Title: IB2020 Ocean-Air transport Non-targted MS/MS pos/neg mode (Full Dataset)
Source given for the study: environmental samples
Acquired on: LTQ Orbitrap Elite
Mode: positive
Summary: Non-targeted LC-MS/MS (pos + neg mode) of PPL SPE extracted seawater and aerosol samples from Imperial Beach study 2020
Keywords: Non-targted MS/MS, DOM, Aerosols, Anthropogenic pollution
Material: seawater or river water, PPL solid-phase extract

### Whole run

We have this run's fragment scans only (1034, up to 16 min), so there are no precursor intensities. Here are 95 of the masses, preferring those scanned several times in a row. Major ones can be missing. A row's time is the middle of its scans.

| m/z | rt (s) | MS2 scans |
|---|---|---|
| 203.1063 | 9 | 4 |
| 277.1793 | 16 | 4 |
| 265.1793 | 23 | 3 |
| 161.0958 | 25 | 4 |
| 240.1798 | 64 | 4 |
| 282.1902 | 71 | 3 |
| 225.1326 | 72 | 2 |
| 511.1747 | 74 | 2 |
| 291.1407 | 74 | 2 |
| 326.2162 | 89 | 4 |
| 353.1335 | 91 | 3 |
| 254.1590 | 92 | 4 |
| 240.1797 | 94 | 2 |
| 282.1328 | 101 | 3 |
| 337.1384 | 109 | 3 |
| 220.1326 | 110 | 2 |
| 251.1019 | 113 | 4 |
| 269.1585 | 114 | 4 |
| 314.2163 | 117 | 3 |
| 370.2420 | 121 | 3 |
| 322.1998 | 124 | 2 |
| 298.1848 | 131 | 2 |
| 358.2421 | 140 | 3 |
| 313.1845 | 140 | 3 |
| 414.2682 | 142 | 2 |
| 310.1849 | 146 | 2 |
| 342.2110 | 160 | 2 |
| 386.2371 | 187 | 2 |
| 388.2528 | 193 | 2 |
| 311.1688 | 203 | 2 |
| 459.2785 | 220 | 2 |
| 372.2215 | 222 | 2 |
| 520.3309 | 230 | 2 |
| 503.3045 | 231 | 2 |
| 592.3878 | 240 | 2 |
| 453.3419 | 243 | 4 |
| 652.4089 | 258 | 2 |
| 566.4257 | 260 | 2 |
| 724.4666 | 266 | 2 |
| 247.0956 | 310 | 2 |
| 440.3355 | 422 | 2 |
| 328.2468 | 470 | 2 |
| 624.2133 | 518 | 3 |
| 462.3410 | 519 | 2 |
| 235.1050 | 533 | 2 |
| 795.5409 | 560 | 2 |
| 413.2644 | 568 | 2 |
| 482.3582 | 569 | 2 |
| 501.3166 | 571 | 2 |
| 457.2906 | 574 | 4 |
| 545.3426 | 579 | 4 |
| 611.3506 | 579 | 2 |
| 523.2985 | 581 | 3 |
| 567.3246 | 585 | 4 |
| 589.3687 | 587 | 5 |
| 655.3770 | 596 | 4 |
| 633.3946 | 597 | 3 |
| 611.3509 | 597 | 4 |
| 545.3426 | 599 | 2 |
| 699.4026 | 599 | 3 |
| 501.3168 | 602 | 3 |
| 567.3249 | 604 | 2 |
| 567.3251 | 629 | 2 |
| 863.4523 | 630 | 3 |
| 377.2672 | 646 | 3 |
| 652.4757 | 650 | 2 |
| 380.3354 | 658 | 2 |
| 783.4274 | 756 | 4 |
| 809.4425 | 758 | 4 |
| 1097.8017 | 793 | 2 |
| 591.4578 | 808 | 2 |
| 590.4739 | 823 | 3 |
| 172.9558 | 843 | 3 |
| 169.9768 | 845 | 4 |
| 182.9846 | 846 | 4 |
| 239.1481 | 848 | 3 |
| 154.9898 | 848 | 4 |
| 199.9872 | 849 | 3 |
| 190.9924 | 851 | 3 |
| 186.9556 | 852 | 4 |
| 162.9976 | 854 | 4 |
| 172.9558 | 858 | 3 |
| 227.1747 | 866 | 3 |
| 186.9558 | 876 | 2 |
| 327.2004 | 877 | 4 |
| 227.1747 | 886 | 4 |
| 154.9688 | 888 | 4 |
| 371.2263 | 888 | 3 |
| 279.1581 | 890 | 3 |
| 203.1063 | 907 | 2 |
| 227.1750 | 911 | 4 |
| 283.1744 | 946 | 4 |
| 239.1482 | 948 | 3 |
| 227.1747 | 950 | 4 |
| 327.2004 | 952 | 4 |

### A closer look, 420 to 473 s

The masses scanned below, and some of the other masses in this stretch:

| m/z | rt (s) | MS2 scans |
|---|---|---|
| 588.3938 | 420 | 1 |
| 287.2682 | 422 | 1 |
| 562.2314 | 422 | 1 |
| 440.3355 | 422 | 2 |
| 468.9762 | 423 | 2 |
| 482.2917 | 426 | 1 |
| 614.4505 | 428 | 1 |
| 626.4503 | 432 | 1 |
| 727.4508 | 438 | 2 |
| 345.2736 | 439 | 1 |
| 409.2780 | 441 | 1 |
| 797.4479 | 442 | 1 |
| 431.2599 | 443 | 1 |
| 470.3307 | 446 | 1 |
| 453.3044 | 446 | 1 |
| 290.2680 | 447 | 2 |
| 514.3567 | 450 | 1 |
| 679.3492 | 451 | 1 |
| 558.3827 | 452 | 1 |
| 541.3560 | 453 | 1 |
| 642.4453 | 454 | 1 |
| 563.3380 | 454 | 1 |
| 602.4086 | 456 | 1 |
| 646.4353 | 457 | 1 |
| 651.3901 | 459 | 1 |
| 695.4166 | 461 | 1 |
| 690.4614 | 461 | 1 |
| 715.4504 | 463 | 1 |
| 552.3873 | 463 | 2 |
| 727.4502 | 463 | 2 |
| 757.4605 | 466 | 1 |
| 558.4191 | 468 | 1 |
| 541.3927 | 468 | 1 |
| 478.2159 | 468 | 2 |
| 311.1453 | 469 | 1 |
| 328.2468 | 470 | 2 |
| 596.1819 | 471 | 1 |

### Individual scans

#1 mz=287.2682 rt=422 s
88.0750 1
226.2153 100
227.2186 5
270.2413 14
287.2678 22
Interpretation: Assigned ions: 270.2413 C16H32NO2+, 226.2153 C14H28NO+. Ion C16H35N2O2+, likely [M+H]+ of C16H34N2O2; structure open.
Structure candidates for C16H34N2O2 [M+H]+, most likely first:
- N-[2-(2-hydroxyethylamino)ethyl]dodecanamide, CCCCCCCCCCCC(=O)NCCNCCO (0.47)
- N-(2-aminoethyl)-N-(2-hydroxyethyl)dodecanamide, CCCCCCCCCCCC(=O)N(CCN)CCO (0.05)
- none of these (0.48)

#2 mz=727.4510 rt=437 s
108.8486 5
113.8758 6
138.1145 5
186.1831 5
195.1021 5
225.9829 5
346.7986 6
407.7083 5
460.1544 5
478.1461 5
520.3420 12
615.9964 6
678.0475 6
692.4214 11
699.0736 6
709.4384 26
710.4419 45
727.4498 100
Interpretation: Precursor loses H2O to 709.4384. Tentative composition C41H63N2O9+. A better scan would help confirm this.

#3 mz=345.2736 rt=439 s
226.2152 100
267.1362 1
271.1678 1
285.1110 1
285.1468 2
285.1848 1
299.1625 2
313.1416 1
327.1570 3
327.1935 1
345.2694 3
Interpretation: Ion C18H37N2O4+, likely [M+H]+ of C18H36N2O4; structure open.
Structure candidates for C18H36N2O4 [M+H]+, most likely first:
- CCCCCCCCCCCC(=O)NCCN(CCO)CC(=O)O (0.41)
- none of these (0.59)

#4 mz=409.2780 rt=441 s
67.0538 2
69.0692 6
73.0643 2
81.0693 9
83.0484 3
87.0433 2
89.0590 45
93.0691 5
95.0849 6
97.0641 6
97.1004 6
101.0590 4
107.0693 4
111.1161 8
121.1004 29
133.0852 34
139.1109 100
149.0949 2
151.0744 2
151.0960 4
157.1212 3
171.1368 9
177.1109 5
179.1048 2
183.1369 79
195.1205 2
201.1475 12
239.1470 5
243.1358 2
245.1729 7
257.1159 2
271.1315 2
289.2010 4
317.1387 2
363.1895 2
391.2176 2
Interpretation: Ion C20H41O8+, likely [M+H]+ of C20H40O8; structure open.

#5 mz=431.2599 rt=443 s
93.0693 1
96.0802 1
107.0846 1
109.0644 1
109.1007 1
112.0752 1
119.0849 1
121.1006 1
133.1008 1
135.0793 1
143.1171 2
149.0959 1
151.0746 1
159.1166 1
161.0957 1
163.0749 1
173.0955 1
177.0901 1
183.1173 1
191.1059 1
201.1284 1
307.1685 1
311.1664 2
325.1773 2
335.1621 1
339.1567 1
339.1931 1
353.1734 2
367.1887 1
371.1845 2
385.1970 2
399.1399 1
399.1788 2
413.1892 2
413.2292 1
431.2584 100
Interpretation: Appears at about the same time as scan 4, and the two masses fit one molecule, C20H40O8, as [M+H]+ there and [M+Na]+ here. The ion is then C20H40NaO8+.

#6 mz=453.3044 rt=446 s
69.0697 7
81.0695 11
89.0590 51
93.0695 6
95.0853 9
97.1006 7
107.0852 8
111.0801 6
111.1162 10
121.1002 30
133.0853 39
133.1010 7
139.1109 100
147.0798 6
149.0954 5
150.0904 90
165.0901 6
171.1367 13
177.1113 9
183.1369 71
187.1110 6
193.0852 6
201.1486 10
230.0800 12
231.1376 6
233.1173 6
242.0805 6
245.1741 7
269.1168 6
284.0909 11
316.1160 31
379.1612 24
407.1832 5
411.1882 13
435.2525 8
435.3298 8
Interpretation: Ion C22H45O9+, likely [M+H]+ of C22H44O9; structure open. A better scan would help confirm this.

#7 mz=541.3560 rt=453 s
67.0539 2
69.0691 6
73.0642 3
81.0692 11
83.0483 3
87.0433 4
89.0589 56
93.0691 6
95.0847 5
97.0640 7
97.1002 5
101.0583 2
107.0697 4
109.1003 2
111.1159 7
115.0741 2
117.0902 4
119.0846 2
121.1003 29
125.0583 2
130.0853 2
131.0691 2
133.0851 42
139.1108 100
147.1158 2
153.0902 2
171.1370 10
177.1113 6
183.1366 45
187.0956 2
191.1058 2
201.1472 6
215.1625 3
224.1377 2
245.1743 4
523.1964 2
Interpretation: Composition C26H53O11+; not identified further.

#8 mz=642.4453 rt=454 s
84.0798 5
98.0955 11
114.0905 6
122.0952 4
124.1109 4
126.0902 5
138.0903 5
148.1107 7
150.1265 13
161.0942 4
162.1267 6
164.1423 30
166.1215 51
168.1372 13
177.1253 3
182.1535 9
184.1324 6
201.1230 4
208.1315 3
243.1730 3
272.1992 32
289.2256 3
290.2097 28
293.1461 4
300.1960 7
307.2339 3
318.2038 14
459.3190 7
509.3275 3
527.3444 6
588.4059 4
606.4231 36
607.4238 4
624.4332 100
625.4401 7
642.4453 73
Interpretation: Precursor loses H2O to 624.4332, 2 H2O to 606.4231. Ion C37H60N3O6+, likely [M+H]+ of C37H59N3O6; structure open.

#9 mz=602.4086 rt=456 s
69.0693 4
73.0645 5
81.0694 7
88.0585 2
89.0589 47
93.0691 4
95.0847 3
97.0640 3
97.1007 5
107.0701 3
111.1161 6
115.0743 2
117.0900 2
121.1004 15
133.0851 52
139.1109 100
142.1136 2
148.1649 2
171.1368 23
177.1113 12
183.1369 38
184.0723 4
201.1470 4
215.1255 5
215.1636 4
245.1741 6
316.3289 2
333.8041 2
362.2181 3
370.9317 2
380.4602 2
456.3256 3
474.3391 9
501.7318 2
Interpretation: Ion C28H60NO12+, likely [M+NH4]+ of C28H56O12; structure open.

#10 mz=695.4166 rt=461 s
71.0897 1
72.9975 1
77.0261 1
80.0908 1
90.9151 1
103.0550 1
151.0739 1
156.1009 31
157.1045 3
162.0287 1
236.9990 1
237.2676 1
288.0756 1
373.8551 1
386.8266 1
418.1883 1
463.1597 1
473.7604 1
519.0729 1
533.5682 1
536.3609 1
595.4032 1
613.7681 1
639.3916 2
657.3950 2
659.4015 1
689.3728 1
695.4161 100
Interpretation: Composition C32H64NaO14+; not identified further. Another ion of the same compound would help confirm this.

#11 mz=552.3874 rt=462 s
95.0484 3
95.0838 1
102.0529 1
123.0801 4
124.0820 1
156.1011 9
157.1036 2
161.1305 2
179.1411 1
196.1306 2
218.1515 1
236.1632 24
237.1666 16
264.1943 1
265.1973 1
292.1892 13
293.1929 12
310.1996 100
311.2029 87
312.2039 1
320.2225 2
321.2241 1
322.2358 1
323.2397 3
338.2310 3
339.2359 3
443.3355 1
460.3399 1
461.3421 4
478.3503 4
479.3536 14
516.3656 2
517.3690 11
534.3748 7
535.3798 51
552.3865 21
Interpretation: Tentative composition C31H54NO7+. Much of the strong signal is not assigned to this ion.

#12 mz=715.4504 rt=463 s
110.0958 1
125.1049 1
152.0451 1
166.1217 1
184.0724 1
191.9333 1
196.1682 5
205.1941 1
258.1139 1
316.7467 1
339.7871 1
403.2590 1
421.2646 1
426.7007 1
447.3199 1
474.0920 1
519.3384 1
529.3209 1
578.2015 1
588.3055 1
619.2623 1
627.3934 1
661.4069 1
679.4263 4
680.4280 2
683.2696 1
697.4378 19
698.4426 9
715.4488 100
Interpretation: Precursor loses H2O to 697.4378, 2 H2O to 679.4263. Fragments: 697.4378 C40H61N2O8+, 679.4263 C40H59N2O7+, 519.3384 C29H47N2O6+, 447.3199 C26H43N2O4+, 196.1682 C12H22NO+, 110.0958 C7H12N+. Tentative composition C40H63N2O9+.

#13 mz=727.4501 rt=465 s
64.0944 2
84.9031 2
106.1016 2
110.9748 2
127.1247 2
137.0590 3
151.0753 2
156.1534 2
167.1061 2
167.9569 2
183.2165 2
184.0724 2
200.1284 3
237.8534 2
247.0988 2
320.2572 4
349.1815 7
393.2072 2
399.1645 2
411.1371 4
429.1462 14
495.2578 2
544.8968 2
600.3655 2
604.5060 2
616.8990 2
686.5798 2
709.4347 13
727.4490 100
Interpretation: Tentative composition C41H63N2O9+. A better scan would help confirm this.

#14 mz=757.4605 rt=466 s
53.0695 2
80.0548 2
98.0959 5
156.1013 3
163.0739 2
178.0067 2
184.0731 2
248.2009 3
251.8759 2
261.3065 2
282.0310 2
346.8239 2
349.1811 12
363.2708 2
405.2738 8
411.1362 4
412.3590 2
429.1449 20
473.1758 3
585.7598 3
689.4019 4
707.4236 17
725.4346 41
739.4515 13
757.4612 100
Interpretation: Fragments with one fitting formula: 156.1013 C8H14NO2+, 98.0959 C6H12N+.

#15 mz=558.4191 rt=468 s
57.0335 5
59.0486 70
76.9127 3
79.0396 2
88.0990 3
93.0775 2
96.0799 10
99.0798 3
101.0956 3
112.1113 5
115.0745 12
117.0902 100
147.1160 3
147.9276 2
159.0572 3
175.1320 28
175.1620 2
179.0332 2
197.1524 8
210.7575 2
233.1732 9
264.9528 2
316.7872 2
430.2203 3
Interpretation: [M+NH4]+ of C27H56O10, probably PPG (9), CC(O)COC(C)COC(C)COC(C)COC(C)COC(C)COC(C)COC(C)COC(C)CO.
Structure candidates for C27H56O10 [M+NH4]+, most likely first:
- PPG (9), CC(O)COC(C)COC(C)COC(C)COC(C)COC(C)COC(C)COC(C)COC(C)CO (0.83)
- none of these (0.17)

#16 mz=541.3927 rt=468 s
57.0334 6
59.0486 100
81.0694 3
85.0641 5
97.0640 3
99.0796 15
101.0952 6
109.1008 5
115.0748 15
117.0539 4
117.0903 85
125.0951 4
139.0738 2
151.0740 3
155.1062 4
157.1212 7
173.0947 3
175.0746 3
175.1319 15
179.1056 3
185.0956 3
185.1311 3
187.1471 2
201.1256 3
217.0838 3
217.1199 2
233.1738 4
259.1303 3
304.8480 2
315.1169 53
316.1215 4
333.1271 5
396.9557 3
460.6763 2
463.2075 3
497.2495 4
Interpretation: Elutes with scan 15, and together they fit one molecule, C27H56O10, as [M+NH4]+ there and [M+H]+ here. [M+H]+ of C27H56O10, probably PPG (9), CC(O)COC(C)COC(C)COC(C)COC(C)COC(C)COC(C)COC(C)COC(C)CO.
Structure candidates for C27H56O10 [M+H]+, most likely first:
- PPG (9), CC(O)COC(C)COC(C)COC(C)COC(C)COC(C)COC(C)COC(C)COC(C)CO (0.88)
- none of these (0.12)

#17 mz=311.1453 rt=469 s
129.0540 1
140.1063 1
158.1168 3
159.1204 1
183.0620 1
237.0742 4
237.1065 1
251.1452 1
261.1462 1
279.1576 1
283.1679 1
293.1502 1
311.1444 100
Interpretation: Tentative composition C14H24NaO6+. Another ion of the same compound would help confirm this.

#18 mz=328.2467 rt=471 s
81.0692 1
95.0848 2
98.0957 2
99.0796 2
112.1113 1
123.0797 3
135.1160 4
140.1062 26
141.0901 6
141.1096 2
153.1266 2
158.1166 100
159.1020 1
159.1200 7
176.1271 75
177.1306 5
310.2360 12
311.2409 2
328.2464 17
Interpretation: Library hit: CC(C)CC1NC(=O)CCCCCCCC(C)OC(=O)CC1O; C18H33NO4; [M+H]+.

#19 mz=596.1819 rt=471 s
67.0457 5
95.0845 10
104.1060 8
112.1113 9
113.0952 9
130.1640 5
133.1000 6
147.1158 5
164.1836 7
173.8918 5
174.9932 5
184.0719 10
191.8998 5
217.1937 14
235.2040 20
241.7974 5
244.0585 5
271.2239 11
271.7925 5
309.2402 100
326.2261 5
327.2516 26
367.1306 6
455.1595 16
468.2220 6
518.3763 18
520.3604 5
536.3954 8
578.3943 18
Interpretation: Fragments with one fitting formula: 133.1000 C10H13+, 113.0952 C7H13O+, 112.1113 C7H14N+, 104.1060 C5H14NO+, 95.0845 C7H11+.

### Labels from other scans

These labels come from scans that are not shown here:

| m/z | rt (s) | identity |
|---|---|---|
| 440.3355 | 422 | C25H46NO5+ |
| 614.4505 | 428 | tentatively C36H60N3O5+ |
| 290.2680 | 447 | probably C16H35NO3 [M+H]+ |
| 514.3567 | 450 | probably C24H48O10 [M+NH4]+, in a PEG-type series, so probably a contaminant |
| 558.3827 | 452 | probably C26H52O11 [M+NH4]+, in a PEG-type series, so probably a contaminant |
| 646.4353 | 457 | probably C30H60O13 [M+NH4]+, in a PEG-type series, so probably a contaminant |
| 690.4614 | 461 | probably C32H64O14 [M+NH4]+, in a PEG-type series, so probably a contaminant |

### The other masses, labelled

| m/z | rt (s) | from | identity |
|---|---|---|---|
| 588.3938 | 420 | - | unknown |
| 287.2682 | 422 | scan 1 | probably C16H34N2O2 [M+H]+ |
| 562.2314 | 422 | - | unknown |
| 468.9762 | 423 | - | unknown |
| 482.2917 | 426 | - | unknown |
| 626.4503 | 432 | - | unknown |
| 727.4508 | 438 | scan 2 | tentatively C41H63N2O9+ |
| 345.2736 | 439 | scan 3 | probably C18H36N2O4 [M+H]+ |
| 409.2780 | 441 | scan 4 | probably C20H40O8 [M+H]+ |
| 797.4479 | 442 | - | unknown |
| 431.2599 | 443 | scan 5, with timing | probably [M+Na]+ of the molecule that gives 409.2780 (C20H40O8) |
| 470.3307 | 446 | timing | probably [M+NH4]+ of the molecule that gives 453.3044 (C22H44O9) |
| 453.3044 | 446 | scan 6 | probably C22H44O9 [M+H]+ |
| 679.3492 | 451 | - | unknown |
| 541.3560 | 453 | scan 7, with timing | probably [M+H]+ of the molecule that gives 558.3827 (C26H52O11), in a PEG-type series, so probably a contaminant |
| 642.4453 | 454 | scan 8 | probably C37H59N3O6 [M+H]+ |
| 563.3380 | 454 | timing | probably [M+Na]+ of the molecule that gives 558.3827 (C26H52O11), in a PEG-type series, so probably a contaminant |
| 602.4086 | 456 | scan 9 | probably C28H56O12 [M+NH4]+, in a PEG-type series, so probably a contaminant |
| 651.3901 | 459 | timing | probably [M+Na]+ of the molecule that gives 646.4353 (C30H60O13), in a PEG-type series, so probably a contaminant |
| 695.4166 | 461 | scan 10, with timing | probably [M+Na]+ of the molecule that gives 690.4614 (C32H64O14), in a PEG-type series, so probably a contaminant |
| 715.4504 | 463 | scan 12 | tentatively C40H63N2O9+ |
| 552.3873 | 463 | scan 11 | tentatively C31H54NO7+ (the spectrum may be mixed) |
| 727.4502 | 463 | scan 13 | tentatively C41H63N2O9+ |
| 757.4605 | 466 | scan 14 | unknown |
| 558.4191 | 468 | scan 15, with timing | probably [M+NH4]+ of the molecule that gives 541.3927 (likely PPG (9)), usually a lab contaminant |
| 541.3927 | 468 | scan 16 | likely PPG (9), C27H56O10 [M+H]+, usually a lab contaminant |
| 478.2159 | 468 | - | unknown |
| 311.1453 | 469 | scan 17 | tentatively C14H24NaO6+ |
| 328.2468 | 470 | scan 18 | putatively CC(C)CC1NC(=O)CCCCCCCC(C)OC(=O)CC1O, C18H33NO4 [M+H]+ |
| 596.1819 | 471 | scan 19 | unknown |

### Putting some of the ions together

- At 441 s, 2 masses probably come from one molecule, C20H40O8: 409.2780 [M+H]+ and 431.2599 [M+Na]+.
- At 446 s, 2 masses probably come from one molecule, C22H44O9: 453.3044 [M+H]+ and 470.3307 [M+NH4]+.
- At 452 s, 3 masses probably come from one molecule, C26H52O11, in a PEG-type series, so probably a contaminant: 558.3827 [M+NH4]+, 541.3560 [M+H]+ and 563.3380 [M+Na]+.
- At 457 s, 2 masses probably come from one molecule, C30H60O13, in a PEG-type series, so probably a contaminant: 646.4353 [M+NH4]+ and 651.3901 [M+Na]+.
- At 461 s, 2 masses probably come from one molecule, C32H64O14, in a PEG-type series, so probably a contaminant: 690.4614 [M+NH4]+ and 695.4166 [M+Na]+.
- At 468 s, 2 masses probably come from one molecule, likely PPG (9) (C27H56O10), usually a lab contaminant: 541.3927 [M+H]+ and 558.4191 [M+NH4]+.